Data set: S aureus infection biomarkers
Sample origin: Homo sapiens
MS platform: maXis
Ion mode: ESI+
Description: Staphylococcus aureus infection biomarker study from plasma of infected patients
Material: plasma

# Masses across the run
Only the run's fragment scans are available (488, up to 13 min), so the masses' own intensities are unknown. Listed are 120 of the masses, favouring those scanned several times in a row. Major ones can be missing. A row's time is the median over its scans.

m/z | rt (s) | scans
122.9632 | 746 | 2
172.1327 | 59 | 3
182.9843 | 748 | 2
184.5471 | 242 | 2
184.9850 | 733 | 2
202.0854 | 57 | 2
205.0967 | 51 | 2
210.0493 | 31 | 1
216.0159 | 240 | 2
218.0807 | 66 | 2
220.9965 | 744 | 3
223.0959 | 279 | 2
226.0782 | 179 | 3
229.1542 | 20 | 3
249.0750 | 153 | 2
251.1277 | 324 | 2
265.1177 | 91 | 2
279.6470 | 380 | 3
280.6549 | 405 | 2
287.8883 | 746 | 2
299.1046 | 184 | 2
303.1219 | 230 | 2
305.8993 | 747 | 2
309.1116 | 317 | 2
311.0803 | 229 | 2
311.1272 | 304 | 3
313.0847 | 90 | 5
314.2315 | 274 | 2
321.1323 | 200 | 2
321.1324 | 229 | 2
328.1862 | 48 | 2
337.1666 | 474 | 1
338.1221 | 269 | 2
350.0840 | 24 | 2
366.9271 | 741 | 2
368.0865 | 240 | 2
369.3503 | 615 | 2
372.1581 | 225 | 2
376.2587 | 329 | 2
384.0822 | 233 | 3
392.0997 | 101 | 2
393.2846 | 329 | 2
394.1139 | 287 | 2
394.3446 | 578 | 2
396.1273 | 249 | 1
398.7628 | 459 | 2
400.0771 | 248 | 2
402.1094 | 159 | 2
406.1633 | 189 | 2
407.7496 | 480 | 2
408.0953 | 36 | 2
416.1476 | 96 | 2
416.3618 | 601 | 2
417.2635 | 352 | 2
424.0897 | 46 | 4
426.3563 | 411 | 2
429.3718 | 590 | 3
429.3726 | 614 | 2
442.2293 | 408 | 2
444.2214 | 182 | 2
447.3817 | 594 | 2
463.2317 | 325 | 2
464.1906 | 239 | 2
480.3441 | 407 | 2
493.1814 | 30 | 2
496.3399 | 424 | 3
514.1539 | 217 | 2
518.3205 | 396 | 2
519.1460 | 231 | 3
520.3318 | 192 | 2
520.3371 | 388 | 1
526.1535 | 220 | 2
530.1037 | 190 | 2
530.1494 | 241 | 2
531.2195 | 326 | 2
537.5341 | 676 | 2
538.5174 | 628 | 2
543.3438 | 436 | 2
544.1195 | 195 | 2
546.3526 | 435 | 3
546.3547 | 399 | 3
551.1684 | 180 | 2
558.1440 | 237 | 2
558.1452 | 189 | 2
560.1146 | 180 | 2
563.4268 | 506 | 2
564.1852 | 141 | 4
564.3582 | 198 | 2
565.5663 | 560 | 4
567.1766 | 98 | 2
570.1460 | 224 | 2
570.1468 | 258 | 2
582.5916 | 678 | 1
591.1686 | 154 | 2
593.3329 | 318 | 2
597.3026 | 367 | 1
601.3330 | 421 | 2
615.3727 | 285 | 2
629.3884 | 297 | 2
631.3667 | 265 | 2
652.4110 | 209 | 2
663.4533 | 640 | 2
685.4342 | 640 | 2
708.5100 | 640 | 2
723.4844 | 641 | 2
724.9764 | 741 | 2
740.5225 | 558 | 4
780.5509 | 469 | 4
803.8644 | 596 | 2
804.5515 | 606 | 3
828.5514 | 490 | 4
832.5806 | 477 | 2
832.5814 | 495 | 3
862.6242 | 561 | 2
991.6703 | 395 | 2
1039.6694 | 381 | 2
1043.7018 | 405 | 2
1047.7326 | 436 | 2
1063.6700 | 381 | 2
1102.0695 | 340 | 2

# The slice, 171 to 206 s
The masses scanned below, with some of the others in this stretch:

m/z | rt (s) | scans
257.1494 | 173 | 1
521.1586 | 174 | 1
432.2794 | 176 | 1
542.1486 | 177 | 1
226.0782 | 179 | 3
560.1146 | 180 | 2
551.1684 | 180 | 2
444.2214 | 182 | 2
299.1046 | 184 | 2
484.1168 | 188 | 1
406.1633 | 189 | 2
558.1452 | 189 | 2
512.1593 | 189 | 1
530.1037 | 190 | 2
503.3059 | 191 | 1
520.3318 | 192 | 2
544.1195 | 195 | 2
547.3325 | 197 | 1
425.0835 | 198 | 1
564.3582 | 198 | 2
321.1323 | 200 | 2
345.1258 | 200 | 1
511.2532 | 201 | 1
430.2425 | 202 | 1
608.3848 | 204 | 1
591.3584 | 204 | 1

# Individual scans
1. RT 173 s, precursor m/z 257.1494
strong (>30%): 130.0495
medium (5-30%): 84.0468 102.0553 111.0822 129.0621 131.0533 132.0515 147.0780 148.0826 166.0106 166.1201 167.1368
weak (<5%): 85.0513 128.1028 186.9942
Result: Ion formula probably C12H21N2O4+. This spectrum alone may not be enough to confirm it.
Peak formulas, by exact mass: 130.0495 C5H8NO3+ | 102.0553 C4H8NO2+

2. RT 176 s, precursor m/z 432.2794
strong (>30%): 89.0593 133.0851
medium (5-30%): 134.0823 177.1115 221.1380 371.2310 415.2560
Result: [M+NH4]+ of C18H38O10, probably Nonaethylene glycol, OCCOCCOCCOCCOCCOCCOCCOCCOCCO. Class: Organooxygen compounds.
Ranked candidates for C18H38O10 [M+NH4]+: Nonaethylene glycol, OCCOCCOCCOCCOCCOCCOCCOCCOCCO (0.86) | something else (0.14)
Peak formulas, by exact mass: 221.1380 C10H21O5+ from *CCOCCOCCOCCOCCO | 177.1115 C8H17O4+ from *CCOCCOCCOCCO | 133.0851 C6H13O3+ from *CCOCCOCCO | 89.0593 C4H9O2+ from *CCOCCO

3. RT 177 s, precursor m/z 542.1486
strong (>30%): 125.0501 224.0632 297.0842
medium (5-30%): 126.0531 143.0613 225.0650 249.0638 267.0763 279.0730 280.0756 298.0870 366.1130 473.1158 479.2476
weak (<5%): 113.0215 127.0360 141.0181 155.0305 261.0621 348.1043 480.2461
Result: Tentatively O=C(O)C1OC(OCC(c2ncncc2F)C(O)(Cn2cncn2)c2ccc(F)cc2F)C(O)C(O)C1O or a related isomer (C22H22F3N5O8, [M+H]+). Class: Organooxygen compounds.
Peak formulas, by exact mass: 473.1158 C20H20F3N2O8+ (C2H3N3 lost) | 127.0360 C4H6F3O+ | 125.0501 C6H6FN2+

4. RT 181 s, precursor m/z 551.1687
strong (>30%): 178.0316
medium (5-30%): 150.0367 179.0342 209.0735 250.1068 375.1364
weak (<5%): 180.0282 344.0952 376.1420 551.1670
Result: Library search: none. Tentative formulas, best first: C25H31N2O10S+ 0.10. Neutral losses: C6H8O6 to 375.1364.

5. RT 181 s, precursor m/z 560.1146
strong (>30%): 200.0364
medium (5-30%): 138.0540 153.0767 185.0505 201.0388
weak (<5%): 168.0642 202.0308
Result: Ion formula probably C22H24F2N3O10S+.
Peak formulas, by exact mass: 138.0540 C7H8NO2+

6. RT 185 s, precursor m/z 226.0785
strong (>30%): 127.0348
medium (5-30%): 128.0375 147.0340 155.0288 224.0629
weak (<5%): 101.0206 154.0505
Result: C10H10F2N3O+; most likely C10H9F2N3O as [M+H]+. No structure assigned. Class: Benzene and substituted derivatives. A better scan would help confirm this.
Ranked candidates for C10H9F2N3O [M+H]+: 1-(2,4-difluorophenyl)-2-(1,2,4-triazol-1-yl)ethanol, OC(Cn1cncn1)c1ccc(F)cc1F (0.39) | OC(Cn1cncn1)c1c(F)cccc1F (in silico) (0.04) | something else (0.57)
Peak formulas, by exact mass: 155.0288 C8H5F2O+ (C2H5N3 lost) | 147.0340 C8H4FN2+ (C2H6FNO lost) | 127.0348 C7H5F2+ (C3H5N3O lost)

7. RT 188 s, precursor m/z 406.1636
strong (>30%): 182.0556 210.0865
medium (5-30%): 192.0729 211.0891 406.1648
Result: Ion formula probably C19H25ClN5O3+.
Peak formulas, by exact mass: 406.1648 C19H25ClN5O3+ precursor | 210.0865 C9H12N3O3+ | 182.0556 C7H8N3O3+

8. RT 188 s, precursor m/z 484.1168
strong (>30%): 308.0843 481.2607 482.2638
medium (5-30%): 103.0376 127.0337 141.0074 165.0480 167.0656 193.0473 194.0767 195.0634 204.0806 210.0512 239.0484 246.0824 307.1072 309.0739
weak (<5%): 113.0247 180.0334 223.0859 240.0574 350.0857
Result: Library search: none. Formula: undetermined. Neutral losses: C6H8O6 to 308.0843. Fragments with one fitting formula: 103.0376 C4H7O3+.

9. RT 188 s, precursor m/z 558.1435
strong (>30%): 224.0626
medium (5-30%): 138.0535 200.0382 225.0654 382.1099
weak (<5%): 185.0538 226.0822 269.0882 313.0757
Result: C22H23F3N5O9+; most likely C22H22F3N5O9 as [M+H]+. No structure assigned. Class: Organooxygen compounds.
Ranked candidates for C22H22F3N5O9 [M+H]+: CC(O)(c1nc(OC2OC(C(=O)O)C(O)C(O)C2O)ncc1F)C(O)(Cn1cncn1)c1ccc(F)cc1F (in silico) (0.06) | O=C(O)C1OC(Oc2ncc(F)c(C(CO)C(O)(Cn3cncn3)c3ccc(F)cc3F)n2)C(O)C(O)C1O (in silico) (0.04) | O=C(O)C1OC(Oc2ncnc(C(CO)C(O)(Cn3cncn3)c3ccc(F)cc3F)c2F)C(O)C(O)C1O (in silico) (0.04) | something else (0.86)
Peak formulas, by exact mass: 382.1099 C16H15F3N5O3+ | 138.0535 C7H8NO2+

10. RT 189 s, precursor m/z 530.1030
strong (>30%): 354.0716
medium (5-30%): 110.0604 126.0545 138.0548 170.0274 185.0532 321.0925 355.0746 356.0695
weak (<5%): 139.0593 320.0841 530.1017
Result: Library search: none. Formula: undetermined. Neutral losses: C6H8O6 to 354.0716. Fragments with one fitting formula: 138.0548 C7H8NO2+, 110.0604 C6H8NO+.

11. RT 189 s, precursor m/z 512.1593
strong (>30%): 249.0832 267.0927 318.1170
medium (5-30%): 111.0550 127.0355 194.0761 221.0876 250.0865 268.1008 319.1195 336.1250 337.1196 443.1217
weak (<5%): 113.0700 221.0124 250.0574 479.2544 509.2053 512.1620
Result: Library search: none. Formula: undetermined. Neutral losses: C6H8O6 to 336.1250. Fragments with one fitting formula: 111.0550 C5H7N2O+.

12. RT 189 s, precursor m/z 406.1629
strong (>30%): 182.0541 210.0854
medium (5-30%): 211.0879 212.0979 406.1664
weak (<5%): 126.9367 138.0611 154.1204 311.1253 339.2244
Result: Ion formula probably C19H25ClN5O3+.
Peak formulas, by exact mass: 406.1664 C19H25ClN5O3+ precursor | 210.0854 C9H12N3O3+ | 182.0541 C7H8N3O3+

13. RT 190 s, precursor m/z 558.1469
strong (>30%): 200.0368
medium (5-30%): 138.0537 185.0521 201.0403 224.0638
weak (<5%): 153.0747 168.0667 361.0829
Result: C22H23F3N5O9+; most likely C22H22F3N5O9 as [M+H]+. No structure assigned. A better scan would help confirm this.
Ranked candidates for C22H22F3N5O9 [M+H]+: CC(O)(c1nc(OC2OC(C(=O)O)C(O)C(O)C2O)ncc1F)C(O)(Cn1cncn1)c1ccc(F)cc1F (in silico) (0.04) | O=C(O)C1OC(Oc2ncc(F)c(C(CO)C(O)(Cn3cncn3)c3ccc(F)cc3F)n2)C(O)C(O)C1O (in silico) (0.03) | O=C(O)C1OC(Oc2ncnc(C(CO)C(O)(Cn3cncn3)c3ccc(F)cc3F)c2F)C(O)C(O)C1O (in silico) (0.03) | something else (0.90)
Peak formulas, by exact mass: 224.0638 C7H9F3N3O2+ | 138.0537 C7H8NO2+

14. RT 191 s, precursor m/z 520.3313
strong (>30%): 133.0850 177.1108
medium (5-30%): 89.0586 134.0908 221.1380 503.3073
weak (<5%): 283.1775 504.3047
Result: [M+NH4]+ of C22H46O12. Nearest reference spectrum undecaethylene glycol, OCCOCCOCCOCCOCCOCCOCCOCCOCCOCCOCCO; the fit is partial, so an isomer is as likely. Class: Organic oxygen compounds / Organooxygen compounds.
Peak formulas, by exact mass: 221.1380 C10H21O5+ | 177.1108 C8H17O4+ | 133.0850 C6H13O3+ | 89.0586 C4H9O2+

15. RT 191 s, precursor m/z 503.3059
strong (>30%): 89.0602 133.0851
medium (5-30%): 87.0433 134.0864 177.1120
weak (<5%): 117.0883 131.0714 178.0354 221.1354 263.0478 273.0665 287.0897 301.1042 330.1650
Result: Elutes with scan 14, and together they fit one molecule, C22H46O12, as [M+NH4]+ there and [M+H]+ here. C22H46O12, seen as [M+H]+. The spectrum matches undecaethylene glycol, OCCOCCOCCOCCOCCOCCOCCOCCOCCOCCOCCO (MSI level 2). Belongs to Organooxygen compounds.
Peak formulas, by exact mass: 177.1120 C8H17O4+ from *CCOCCOCCOCCO | 133.0851 C6H13O3+ from *CCOCCOCCO | 89.0602 C4H9O2+ from *CCOCCO | 87.0433 C4H7O2+

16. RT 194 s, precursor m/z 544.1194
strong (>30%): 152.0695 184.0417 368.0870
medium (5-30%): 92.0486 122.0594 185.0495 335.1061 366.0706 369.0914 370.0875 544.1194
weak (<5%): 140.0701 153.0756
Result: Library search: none. Formula: undetermined. Neutral losses: C6H8O6 to 368.0870. Fragments with one fitting formula: 92.0486 C6H6N+.

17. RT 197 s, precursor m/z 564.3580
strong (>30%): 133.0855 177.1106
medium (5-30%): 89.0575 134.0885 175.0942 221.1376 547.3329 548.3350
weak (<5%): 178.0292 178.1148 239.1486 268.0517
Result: Tentative: dodecaethylene glycol (C24H50O13, [M+NH4]+), OCCOCCOCCOCCOCCOCCOCCOCCOCCOCCOCCOCCO, or a close isomer. Belongs to Organic oxygen compounds > Organooxygen compounds.
Peak formulas, by exact mass: 547.3329 C24H51O13+ (NH3 lost) | 221.1376 C10H21O5+ | 177.1106 C8H17O4+ | 133.0855 C6H13O3+

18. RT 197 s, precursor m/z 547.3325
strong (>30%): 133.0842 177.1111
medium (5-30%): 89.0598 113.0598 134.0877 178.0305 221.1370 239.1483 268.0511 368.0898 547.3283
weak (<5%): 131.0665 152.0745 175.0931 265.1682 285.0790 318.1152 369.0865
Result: Comes out with scan 17, and together they fit one molecule, C24H50O13, as [M+NH4]+ there and [M+H]+ here. Tentatively dodecaethylene glycol, OCCOCCOCCOCCOCCOCCOCCOCCOCCOCCOCCOCCO (C24H50O13, [M+H]+). Class: Organooxygen compounds.
Ranked candidates for C24H50O13 [M+H]+: dodecaethylene glycol, OCCOCCOCCOCCOCCOCCOCCOCCOCCOCCOCCOCCO (0.67) | something else (0.33)
Peak formulas, by exact mass: 547.3283 C24H51O13+ precursor | 239.1483 C10H23O6+ | 221.1370 C10H21O5+ | 177.1111 C8H17O4+ | 133.0842 C6H13O3+ | 113.0598 C6H9O2+ | 89.0598 C4H9O2+

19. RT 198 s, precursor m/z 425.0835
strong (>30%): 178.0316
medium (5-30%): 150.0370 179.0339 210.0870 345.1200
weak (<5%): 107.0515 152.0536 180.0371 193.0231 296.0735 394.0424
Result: C18H21N2O6S2+; most likely C18H20N2O6S2 as [M+H]+. No structure assigned.
Ranked candidates for C18H20N2O6S2 [M+H]+: CNCCN1C(=O)C(OS(=O)(=O)O)C(c2ccc(O)cc2)Sc2ccccc21 (in silico) (0.20) | CNCCN1C(=O)C(O)C(c2ccc(OS(=O)(=O)O)cc2)Sc2ccccc21 (in silico) (0.03) | something else (0.77)
Peak formulas, by exact mass: 178.0316 C9H8NOS+ | 152.0536 C4H10NO5+ | 150.0370 C8H8NS+

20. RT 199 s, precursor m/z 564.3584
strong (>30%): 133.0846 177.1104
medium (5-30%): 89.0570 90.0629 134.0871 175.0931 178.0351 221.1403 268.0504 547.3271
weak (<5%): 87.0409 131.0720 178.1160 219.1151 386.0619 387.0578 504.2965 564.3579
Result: [M+NH4]+ of C24H50O13, probably dodecaethylene glycol, OCCOCCOCCOCCOCCOCCOCCOCCOCCOCCOCCOCCO. Class: Organooxygen compounds.
Ranked candidates for C24H50O13 [M+NH4]+: dodecaethylene glycol, OCCOCCOCCOCCOCCOCCOCCOCCOCCOCCOCCOCCO (0.87) | something else (0.13)
Peak formulas, by exact mass: 564.3579 C24H54NO13+ precursor | 547.3271 C24H51O13+ (NH3 lost) | 221.1403 C13H19NO2+• | 177.1104 C8H17O4+ from *CCOCCOCCOCCO | 133.0846 C6H13O3+ from *CCOCCOCCO

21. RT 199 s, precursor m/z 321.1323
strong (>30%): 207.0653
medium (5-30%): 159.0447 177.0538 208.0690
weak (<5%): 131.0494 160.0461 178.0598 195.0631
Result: Neutral formula C17H20O6 ([M+H]+); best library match mycophenolic acid, SMILES COc1c(C)c2c(c(O)c1CC=C(C)CCC(=O)O)C(=O)OC2. Compound class: Organoheterocyclic compounds > Isocoumarans.
Peak formulas, by exact mass: 207.0653 C11H11O4+ from *Cc1c(O)c2c(c(C)c1OC)COC2=O | 195.0631 C10H11O4+ from *c1c(O)c2c(c(C)c1OC)COC2=O | 177.0538 C10H9O3+ | 131.0494 C9H7O+

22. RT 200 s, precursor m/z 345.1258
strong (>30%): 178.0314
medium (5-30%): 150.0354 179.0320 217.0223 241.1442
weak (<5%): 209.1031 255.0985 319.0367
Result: C18H21N2O3S+; most likely C18H20N2O3S as [M+H]+. No structure assigned.
Peak formulas, by exact mass: 178.0314 C9H8NOS+ | 150.0354 C8H8NS+

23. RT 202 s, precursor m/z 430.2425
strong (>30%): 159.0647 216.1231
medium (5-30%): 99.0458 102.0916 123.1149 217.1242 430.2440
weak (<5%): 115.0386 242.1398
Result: [M+H]+ of C21H35NO8, probably COC(=O)CCC(=O)OCCN1C(C)(C)CC(OC(=O)CCC(=O)OC)CC1(C)C. Class: Carboxylic acids and derivatives.
Ranked candidates for C21H35NO8 [M+H]+: COC(=O)CCC(=O)OCCN1C(C)(C)CC(OC(=O)CCC(=O)OC)CC1(C)C (0.78) | something else (0.22)
Peak formulas, by exact mass: 430.2440 C21H36NO8+ precursor | 216.1231 C10H18NO4+ | 159.0647 C7H11O4+ from *CCOC(=O)CCC(=O)OC | 115.0386 C5H7O3+ from *C(=O)CCC(=O)OC | 102.0916 C5H12NO+

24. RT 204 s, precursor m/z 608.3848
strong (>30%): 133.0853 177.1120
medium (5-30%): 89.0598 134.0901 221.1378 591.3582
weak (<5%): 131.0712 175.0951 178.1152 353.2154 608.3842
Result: Formula C26H54O14, ion [M+NH4]+. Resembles HO-PEG13-OH (OCCOCCOCCOCCOCCOCCOCCOCCOCCOCCOCCOCCOCCO) but not peak for peak; possibly an isomer.
Peak formulas, by exact mass: 608.3842 C26H58NO14+ precursor | 221.1378 C10H21O5+ | 177.1120 C8H17O4+ | 133.0853 C6H13O3+ | 89.0598 C4H9O2+

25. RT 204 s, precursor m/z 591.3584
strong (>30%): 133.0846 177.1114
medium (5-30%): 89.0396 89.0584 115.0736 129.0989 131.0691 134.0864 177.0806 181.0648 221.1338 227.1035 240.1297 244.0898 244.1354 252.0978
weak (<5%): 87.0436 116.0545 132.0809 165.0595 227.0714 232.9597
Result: Appears at about the same time as scan 24, and together they fit one molecule, C26H54O14, as [M+NH4]+ there and [M+H]+ here. [M+H]+ of C26H54O14, probably HO-PEG13-OH, OCCOCCOCCOCCOCCOCCOCCOCCOCCOCCOCCOCCOCCO. Class: Organooxygen compounds.
Ranked candidates for C26H54O14 [M+H]+: HO-PEG13-OH, OCCOCCOCCOCCOCCOCCOCCOCCOCCOCCOCCOCCOCCO (0.81) | something else (0.19)
Peak formulas, by exact mass: 181.0648 C13H9O+ | 177.1114 C8H17O4+ from *CCOCCOCCOCCO | 133.0846 C6H13O3+ from *CCOCCOCCO | 131.0691 C6H11O3+ | 89.0584 C4H9O2+ from *CCOCCO | 87.0436 C4H7O2+

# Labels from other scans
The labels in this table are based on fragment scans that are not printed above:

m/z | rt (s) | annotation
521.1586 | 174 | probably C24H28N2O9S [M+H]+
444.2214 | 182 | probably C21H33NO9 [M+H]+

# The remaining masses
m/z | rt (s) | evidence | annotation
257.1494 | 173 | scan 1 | tentatively C12H21N2O4+
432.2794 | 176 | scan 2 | likely Nonaethylene glycol, C18H38O10 [M+NH4]+, usually a lab contaminant
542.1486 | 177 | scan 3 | tentatively O=C(O)C1OC(OCC(c2ncncc2F)C(O)(Cn2cncn2)c2ccc(F)cc2F)C(O)C(O)C1O or an isomer, C22H22F3N5O8 [M+H]+
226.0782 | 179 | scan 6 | probably C10H9F2N3O [M+H]+
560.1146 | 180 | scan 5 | tentatively C22H24F2N3O10S+
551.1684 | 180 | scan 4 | unknown
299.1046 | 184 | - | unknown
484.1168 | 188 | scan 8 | unknown
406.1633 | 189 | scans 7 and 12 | tentatively C19H25ClN5O3+
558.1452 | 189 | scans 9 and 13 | probably C22H22F3N5O9 [M+H]+
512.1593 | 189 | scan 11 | unknown
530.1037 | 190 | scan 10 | unknown
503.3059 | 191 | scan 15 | putatively undecaethylene glycol, C22H46O12 [M+H]+, usually a lab contaminant
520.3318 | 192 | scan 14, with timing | probably [M+NH4]+ of the molecule that gives 503.3059 (putatively undecaethylene glycol), usually a lab contaminant
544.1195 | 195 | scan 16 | unknown
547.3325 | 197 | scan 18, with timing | probably [M+H]+ of the molecule that gives 564.3582 (likely dodecaethylene glycol), usually a lab contaminant
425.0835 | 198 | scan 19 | probably C18H20N2O6S2 [M+H]+
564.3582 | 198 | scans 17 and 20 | likely dodecaethylene glycol, C24H50O13 [M+NH4]+, usually a lab contaminant
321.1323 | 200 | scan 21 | putatively mycophenolic acid, C17H20O6 [M+H]+
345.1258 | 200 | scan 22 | probably C18H20N2O3S [M+H]+
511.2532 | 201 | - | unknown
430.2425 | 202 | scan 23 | likely COC(=O)CCC(=O)OCCN1C(C)(C)CC(OC(=O)CCC(=O)OC)CC1(C)C, C21H35NO8 [M+H]+, usually a lab contaminant
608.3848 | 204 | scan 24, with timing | probably [M+NH4]+ of the molecule that gives 591.3584 (likely HO-PEG13-OH), usually a lab contaminant
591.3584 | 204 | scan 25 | likely HO-PEG13-OH, C26H54O14 [M+H]+, usually a lab contaminant

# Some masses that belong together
- At 191 s, 2 masses probably come from one molecule, putatively undecaethylene glycol (C22H46O12), usually a lab contaminant: 503.3059 [M+H]+ and 520.3318 [M+NH4]+.
- At 198 s, 2 masses probably come from one molecule, likely dodecaethylene glycol (C24H50O13), usually a lab contaminant: 564.3582 [M+NH4]+ and 547.3325 [M+H]+.
- At 204 s, 2 masses probably come from one molecule, likely HO-PEG13-OH (C26H54O14), usually a lab contaminant: 591.3584 [M+H]+ and 608.3848 [M+NH4]+.